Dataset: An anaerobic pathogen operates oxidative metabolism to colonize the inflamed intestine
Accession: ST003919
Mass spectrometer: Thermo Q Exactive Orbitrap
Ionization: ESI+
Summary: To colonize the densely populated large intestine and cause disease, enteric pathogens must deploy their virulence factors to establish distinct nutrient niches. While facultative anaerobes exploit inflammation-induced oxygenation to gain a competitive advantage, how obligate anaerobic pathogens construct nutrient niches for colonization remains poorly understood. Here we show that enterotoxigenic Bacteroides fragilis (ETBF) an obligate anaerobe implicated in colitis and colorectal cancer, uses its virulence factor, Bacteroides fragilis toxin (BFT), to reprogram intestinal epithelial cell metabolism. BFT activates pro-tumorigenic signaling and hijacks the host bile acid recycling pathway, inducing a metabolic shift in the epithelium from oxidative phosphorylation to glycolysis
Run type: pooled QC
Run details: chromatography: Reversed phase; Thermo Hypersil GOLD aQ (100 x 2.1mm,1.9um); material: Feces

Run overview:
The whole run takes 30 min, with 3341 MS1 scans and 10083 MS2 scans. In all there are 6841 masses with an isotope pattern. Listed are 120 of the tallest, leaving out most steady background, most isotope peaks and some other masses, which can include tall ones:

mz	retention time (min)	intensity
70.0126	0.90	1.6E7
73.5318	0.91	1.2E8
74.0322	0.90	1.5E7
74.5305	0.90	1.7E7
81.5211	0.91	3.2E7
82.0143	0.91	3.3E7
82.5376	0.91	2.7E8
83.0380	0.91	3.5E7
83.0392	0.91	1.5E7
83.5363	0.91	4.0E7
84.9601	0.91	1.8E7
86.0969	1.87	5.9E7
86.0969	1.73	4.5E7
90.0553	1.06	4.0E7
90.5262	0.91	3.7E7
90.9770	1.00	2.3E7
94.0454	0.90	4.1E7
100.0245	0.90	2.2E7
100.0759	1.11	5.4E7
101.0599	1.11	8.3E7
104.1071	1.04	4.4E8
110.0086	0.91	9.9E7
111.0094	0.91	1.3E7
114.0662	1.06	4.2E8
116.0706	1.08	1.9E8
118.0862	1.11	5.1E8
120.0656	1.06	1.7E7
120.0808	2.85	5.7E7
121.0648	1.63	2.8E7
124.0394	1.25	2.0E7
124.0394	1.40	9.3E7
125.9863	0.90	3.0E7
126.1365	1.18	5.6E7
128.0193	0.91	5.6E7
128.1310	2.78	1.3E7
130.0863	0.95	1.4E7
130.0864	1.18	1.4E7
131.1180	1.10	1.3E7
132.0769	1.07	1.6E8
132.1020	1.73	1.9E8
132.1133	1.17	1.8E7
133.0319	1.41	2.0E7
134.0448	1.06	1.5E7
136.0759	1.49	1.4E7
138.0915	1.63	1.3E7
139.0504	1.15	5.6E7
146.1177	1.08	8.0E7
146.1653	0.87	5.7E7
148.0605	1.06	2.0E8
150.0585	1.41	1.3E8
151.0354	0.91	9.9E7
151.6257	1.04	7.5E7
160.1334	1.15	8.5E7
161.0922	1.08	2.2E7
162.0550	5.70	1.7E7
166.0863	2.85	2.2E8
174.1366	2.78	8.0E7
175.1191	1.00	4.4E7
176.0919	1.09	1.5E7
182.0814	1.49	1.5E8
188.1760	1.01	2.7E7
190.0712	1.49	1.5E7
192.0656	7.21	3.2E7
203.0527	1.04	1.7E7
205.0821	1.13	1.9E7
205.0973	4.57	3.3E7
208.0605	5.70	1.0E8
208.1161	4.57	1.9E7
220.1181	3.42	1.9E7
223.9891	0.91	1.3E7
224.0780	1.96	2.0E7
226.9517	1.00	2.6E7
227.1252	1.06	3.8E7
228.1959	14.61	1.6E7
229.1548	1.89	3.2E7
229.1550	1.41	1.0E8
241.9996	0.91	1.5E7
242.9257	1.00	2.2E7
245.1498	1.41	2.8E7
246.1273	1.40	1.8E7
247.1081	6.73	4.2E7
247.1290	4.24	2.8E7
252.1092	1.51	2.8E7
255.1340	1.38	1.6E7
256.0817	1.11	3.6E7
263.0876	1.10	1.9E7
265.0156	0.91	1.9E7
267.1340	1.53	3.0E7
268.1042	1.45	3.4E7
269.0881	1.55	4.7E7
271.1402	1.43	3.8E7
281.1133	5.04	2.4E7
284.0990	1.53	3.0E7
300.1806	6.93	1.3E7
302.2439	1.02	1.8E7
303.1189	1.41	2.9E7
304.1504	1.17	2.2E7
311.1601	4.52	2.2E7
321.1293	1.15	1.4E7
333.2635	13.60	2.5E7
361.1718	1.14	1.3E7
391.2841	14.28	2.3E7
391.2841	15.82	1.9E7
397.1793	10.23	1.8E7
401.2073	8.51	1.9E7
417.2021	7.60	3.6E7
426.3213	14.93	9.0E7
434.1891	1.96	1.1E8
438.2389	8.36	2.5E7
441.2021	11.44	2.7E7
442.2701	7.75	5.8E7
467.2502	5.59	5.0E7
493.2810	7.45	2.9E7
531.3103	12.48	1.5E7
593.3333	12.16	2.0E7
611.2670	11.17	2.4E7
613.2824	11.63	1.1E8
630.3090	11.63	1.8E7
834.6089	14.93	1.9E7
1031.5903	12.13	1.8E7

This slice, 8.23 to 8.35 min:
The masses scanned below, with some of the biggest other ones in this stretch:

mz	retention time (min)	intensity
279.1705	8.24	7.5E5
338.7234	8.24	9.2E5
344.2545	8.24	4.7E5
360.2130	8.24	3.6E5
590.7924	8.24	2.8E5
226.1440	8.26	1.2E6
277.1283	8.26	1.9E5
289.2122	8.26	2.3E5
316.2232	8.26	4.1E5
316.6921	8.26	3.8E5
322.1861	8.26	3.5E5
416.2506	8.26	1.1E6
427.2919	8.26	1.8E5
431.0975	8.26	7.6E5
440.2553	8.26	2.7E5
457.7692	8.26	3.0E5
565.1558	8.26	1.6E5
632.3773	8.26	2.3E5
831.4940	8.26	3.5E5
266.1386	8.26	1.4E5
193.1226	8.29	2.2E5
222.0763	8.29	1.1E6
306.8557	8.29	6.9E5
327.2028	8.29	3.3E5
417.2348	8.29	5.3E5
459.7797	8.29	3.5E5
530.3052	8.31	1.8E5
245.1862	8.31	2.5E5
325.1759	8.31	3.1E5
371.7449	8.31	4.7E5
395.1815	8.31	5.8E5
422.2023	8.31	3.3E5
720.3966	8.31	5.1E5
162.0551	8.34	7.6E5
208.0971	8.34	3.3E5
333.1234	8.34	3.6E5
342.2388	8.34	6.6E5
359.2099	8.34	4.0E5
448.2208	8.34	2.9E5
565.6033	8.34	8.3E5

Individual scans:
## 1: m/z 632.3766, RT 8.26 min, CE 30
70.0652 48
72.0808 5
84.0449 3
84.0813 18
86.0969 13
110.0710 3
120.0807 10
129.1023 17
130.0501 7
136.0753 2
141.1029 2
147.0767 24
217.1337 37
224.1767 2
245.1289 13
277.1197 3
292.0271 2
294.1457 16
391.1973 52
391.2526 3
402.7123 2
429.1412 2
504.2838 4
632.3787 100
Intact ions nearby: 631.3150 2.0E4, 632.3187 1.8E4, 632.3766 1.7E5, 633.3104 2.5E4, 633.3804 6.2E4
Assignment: Ion C31H50N7O7+, likely [M+H]+ of C31H49N7O7; structure open. Estimated probability 0.91. Class: Polypeptides.
Peak formulas, by exact mass: 70.0652 C4H8N+; 72.0808 C4H10N+; 84.0449 C4H6NO+; 84.0813 C5H10N+; 86.0969 C5H12N+; 110.0710 C5H8N3+; 120.0807 C8H10N+; 129.1023 C6H13N2O+; 130.0501 C5H8NO3+; 141.1029 C7H13N2O+; 147.0767 C5H11N2O3+; 217.1337 C13H17N2O+; 245.1289 C14H17N2O2+; 277.1197 C15H13N6+; 391.1973 C19H27N4O5+; 632.3787 C31H50N7O7+ (precursor)

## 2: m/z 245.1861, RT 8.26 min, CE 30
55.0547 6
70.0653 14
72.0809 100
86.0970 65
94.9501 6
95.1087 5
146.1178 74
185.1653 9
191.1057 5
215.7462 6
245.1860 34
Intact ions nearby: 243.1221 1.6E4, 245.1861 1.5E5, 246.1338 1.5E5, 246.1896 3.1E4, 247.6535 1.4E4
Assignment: Ion C12H25N2O3+, likely [M+H]+ of C12H24N2O3; structure open. Estimated probability 0.99. Class: Carboxylic acids and derivatives.
Peak formulas, by exact mass: 55.0547 C4H7+; 70.0653 C4H8N+; 72.0809 C4H10N+; 86.0970 C5H12N+; 146.1178 C7H16NO2+; 185.1653 C10H21N2O+; 245.1860 C12H25N2O3+ (precursor)

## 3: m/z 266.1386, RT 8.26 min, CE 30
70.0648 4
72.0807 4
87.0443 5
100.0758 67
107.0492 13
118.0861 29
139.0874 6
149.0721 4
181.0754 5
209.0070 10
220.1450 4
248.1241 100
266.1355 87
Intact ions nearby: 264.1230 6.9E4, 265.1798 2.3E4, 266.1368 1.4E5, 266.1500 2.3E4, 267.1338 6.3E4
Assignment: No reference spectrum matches. No confident formula. Small ions: 118.0861 C5H12NO2+, 107.0492 C7H7O+, 100.0758 C5H10NO+.

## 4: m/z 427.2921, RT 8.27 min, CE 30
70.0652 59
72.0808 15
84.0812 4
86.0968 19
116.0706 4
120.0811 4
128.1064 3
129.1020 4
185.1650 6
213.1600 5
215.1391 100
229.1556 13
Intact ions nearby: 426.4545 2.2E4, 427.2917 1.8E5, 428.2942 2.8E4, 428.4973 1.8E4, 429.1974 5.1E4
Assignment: Ion C21H39N4O5+, likely [M+H]+ of C21H38N4O5; structure open. Estimated probability 0.99. Class: Polypeptides.
Candidates for C21H38N4O5 [M+H]+, with the chance of each: CC(C)CC(NC(=O)C(N)C(C)C)C(=O)N1CCCC1C(=O)NC(C(=O)O)C(C)C 0.15; CCC(C)C(NC(=O)C(N)C(C)C)C(=O)N1CCCC1C(=O)NC(C(=O)O)C(C)C (in silico) 0.07; something else 0.78
Peak formulas, by exact mass: 70.0652 C4H8N+; 72.0808 C4H10N+; 84.0812 C5H10N+; 86.0968 C5H12N+; 120.0811 C8H10N+; 185.1650 C10H21N2O+; 213.1600 C11H21N2O2+; 215.1391 C10H19N2O3+; 229.1556 C11H21N2O3+

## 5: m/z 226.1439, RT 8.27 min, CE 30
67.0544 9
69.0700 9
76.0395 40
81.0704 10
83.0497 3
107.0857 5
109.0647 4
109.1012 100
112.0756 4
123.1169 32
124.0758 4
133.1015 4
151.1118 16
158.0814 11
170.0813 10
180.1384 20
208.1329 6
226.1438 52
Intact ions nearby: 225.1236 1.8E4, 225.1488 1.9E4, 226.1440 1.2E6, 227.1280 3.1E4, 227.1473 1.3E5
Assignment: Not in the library, but it fragments like *N=CC(=O)O with * = one 8:1 acyl chain offset by +28.0313 = +C2H4. (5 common, 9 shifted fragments) Formula C12H19NO3, [M+H]+. The formula is firmer than the structure.
Peak formulas, by exact mass: 67.0544 C5H7+; 76.0395 C2H6NO2+; 81.0704 C6H9+; 83.0497 C5H7O+; 107.0857 C8H11+; 109.0647 C7H9O+; 109.1012 C8H13+; 123.1169 C9H15+; 133.1015 C10H13+; 151.1118 C10H15O+; 180.1384 C11H18NO+; 226.1438 C12H20NO3+ (precursor)

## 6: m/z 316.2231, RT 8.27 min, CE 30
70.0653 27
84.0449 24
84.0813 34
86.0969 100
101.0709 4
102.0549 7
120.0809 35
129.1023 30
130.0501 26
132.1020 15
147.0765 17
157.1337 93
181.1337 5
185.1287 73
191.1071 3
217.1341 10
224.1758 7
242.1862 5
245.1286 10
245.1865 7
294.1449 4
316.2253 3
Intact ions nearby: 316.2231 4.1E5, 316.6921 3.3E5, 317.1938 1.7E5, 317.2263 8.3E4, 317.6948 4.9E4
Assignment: Ion C15H30N3O4+, likely [M+H]+ of C15H29N3O4; structure open. This scan alone may not settle the call. Estimated probability 0.93.
Peak formulas, by exact mass: 70.0653 C4H8N+; 84.0449 C4H6NO+; 84.0813 C5H10N+; 86.0969 C5H12N+; 101.0709 C4H9N2O+; 102.0549 C4H8NO2+; 120.0809 C8H10N+; 129.1023 C6H13N2O+; 130.0501 C5H8NO3+; 132.1020 C6H14NO2+; 147.0765 C5H11N2O3+; 157.1337 C8H17N2O+; 181.1337 C10H17N2O+; 185.1287 C9H17N2O2+; 217.1341 C13H17N2O+; 224.1758 C12H22N3O+; 242.1862 C12H24N3O2+; 245.1865 C12H25N2O3+; 316.2253 C15H30N3O4+ (precursor)

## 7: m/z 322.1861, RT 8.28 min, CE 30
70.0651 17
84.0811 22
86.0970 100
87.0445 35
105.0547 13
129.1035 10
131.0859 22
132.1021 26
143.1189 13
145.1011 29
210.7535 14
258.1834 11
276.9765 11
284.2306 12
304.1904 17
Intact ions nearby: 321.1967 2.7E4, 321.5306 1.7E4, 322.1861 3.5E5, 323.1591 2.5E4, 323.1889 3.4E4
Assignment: Level 4: C14H28NO7+.
Peak formulas, by exact mass: 87.0445 C4H7O2+; 105.0547 C4H9O3+; 131.0859 C10H11+; 145.1011 C11H13+

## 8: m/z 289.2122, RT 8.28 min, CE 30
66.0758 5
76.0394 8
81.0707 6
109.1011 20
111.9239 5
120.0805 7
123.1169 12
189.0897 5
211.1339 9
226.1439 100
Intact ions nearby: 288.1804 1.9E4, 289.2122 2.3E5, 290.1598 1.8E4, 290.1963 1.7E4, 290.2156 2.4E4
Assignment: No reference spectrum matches. Ranked ion formulas (unconfirmed): C14H29N2O4+, score 0.84. Top candidate: [M+H]+ of C14H28N2O4. Assuming C14H29N2O4+: fragments: 226.1439 C12H20NO3+, 211.1339 C12H19O3+, 123.1169 C9H15+, 120.0805 C8H10N+, 109.1011 C8H13+, 81.0707 C6H9+, 76.0394 C2H6NO2+.

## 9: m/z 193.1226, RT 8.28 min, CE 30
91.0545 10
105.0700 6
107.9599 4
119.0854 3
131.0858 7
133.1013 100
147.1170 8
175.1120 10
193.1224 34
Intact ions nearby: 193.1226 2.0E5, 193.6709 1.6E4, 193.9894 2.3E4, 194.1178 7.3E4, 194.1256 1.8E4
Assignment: The ion is C12H17O2+. Estimated probability 1.00.
Candidates for C12H16O2 [M+H]+, with the chance of each: CC(=O)OC1CC2CC1C1CC=CC21 0.10; C=C(C)C1C=CC2(C)OC(=O)CC2C1 0.06; something else 0.84
Peak formulas, by exact mass: 91.0545 C7H7+; 105.0700 C8H9+; 131.0858 C10H11+; 133.1013 C10H13+; 147.1170 C11H15+; 175.1120 C12H15O+; 193.1224 C12H17O2+ (precursor)

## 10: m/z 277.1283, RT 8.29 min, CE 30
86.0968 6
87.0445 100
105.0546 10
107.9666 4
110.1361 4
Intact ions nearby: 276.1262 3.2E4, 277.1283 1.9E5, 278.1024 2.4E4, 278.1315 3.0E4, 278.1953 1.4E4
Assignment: The ion is C12H21O7+. Estimated probability 0.99.
Candidates for C12H20O7 [M+H]+, with the chance of each: 3R-[3R-(3R-Hydroxybutyryloxy)-butyryloxy)buteric acid, CC(O)CC(=O)OC(C)CC(=O)OC(C)CC(=O)O 0.41; something else 0.59
Peak formulas, by exact mass: 87.0445 C4H7O2+; 105.0546 C4H9O3+

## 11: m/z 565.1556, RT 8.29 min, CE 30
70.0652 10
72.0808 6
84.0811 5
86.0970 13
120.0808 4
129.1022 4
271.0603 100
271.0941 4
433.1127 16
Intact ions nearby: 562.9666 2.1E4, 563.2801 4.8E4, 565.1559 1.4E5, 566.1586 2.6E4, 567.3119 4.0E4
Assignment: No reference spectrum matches. Ranked ion formulas (unconfirmed): C18H35N2O14P2+, score 0.44. Neutral losses: C5H8O4 to 433.1127. Small ions: 86.0970 C5H12N+, 72.0808 C4H10N+, 70.0652 C4H8N+.

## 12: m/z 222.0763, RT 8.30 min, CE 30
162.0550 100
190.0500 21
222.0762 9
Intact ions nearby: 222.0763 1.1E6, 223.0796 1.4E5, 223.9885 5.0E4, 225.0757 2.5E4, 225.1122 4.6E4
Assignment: The ion is C11H12NO4+. Estimated probability 0.99.
Peak formulas, by exact mass: 162.0550 C9H8NO2+; 190.0500 C10H8NO3+; 222.0762 C11H12NO4+ (precursor)

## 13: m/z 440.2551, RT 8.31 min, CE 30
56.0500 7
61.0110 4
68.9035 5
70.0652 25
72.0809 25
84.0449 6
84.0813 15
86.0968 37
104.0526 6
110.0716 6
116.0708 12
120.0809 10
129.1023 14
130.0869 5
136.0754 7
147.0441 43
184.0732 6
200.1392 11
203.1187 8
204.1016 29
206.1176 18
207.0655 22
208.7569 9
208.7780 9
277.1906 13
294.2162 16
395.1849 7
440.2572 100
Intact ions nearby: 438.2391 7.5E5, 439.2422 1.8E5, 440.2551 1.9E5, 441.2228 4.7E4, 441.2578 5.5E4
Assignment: Ion formula probably C25H34N3O4+. Estimated probability 0.59.
Candidates for C25H33N3O4 [M+H]+, with the chance of each: O=C(C=Cc1ccc(O)cc1)NCCCCNCCCNC(=O)CCc1ccc(O)cc1 (in silico) 0.09; NCCCCN(CCCNC(=O)CCc1ccc(O)cc1)C(=O)C=Cc1ccc(O)cc1 (in silico) 0.03; something else 0.88
Peak formulas, by exact mass: 56.0500 C3H6N+; 70.0652 C4H8N+; 72.0809 C4H10N+; 84.0449 C4H6NO+; 84.0813 C5H10N+; 86.0968 C5H12N+; 110.0716 C5H8N3+; 116.0708 C5H10NO2+; 120.0809 C8H10N+; 129.1023 C6H13N2O+; 130.0869 C6H12NO2+; 136.0754 C8H10NO+; 147.0441 C9H7O2+; 200.1392 C9H18N3O2+; 203.1187 C12H15N2O+; 204.1016 C12H14NO2+; 206.1176 C12H16NO2+; 207.0655 C11H11O4+; 277.1906 C16H25N2O2+; 440.2572 C25H34N3O4+ (precursor)

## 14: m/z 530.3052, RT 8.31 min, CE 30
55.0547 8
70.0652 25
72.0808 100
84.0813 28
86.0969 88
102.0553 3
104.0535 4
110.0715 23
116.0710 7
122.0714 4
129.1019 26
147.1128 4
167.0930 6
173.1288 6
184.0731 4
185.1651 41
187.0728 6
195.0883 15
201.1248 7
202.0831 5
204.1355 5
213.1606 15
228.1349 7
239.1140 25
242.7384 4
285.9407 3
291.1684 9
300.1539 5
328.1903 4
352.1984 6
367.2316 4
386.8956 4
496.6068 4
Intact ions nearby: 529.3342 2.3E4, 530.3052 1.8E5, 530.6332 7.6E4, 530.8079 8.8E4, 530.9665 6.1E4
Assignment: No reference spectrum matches. Ranked ion formulas (unconfirmed): C21H40N9O7+, score 0.08. Small ions: 173.1288 C8H17N2O2+, 167.0930 C7H11N4O+, 129.1019 C6H13N2O+, 116.0710 C5H10NO2+, 110.0715 C5H8N3+, 86.0969 C5H12N+, 84.0813 C5H10N+, 72.0808 C4H10N+, 70.0652 C4H8N+, 55.0547 C4H7+. Commonly read as 110.0715 (histidine immonium), 84.0813 (lysine or pipecolate immonium), 70.0652 (proline immonium), though other structures fit. The spectrum may be mixed.

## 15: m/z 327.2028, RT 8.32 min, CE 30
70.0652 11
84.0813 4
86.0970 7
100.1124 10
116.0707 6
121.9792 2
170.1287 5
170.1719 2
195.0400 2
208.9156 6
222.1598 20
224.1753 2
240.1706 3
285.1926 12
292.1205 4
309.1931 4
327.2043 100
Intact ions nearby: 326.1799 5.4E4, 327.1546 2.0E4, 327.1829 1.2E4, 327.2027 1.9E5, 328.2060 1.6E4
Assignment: Ion C15H27N4O4+, likely [M+H]+ of C15H26N4O4; structure open. Estimated probability 0.90.
Peak formulas, by exact mass: 70.0652 C4H8N+; 84.0813 C5H10N+; 86.0970 C5H12N+; 100.1124 C6H14N+; 116.0707 C5H10NO2+; 170.1287 C8H16N3O+; 222.1598 C12H20N3O+; 224.1753 C12H22N3O+; 240.1706 C12H22N3O2+; 285.1926 C13H25N4O3+; 309.1931 C15H25N4O3+; 327.2043 C15H27N4O4+ (precursor)

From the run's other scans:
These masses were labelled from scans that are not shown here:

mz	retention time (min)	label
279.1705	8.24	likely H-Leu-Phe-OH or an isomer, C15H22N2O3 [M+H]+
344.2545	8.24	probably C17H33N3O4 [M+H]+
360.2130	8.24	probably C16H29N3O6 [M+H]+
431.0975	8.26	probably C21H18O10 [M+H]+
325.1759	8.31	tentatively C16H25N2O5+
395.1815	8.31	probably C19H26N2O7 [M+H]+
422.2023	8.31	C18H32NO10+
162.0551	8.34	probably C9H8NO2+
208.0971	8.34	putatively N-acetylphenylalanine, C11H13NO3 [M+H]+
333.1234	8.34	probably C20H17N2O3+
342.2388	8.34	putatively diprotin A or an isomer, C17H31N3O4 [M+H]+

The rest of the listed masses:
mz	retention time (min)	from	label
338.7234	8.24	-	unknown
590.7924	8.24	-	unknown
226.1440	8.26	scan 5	probably C12H19NO3 [M+H]+
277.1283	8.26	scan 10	C12H21O7+
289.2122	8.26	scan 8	unknown
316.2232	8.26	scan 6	probably C15H29N3O4 [M+H]+
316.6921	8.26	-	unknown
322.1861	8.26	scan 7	C14H28NO7+
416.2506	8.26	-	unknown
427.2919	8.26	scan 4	probably C21H38N4O5 [M+H]+
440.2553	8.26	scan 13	tentatively C25H34N3O4+
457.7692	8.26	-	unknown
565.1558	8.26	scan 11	unknown
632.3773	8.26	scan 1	probably C31H49N7O7 [M+H]+
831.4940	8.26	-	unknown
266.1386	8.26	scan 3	unknown
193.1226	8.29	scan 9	C12H17O2+
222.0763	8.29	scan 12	C11H12NO4+
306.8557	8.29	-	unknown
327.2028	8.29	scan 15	probably C15H26N4O4 [M+H]+
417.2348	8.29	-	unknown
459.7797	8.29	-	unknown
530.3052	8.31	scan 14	unknown
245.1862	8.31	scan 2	probably C12H24N2O3 [M+H]+
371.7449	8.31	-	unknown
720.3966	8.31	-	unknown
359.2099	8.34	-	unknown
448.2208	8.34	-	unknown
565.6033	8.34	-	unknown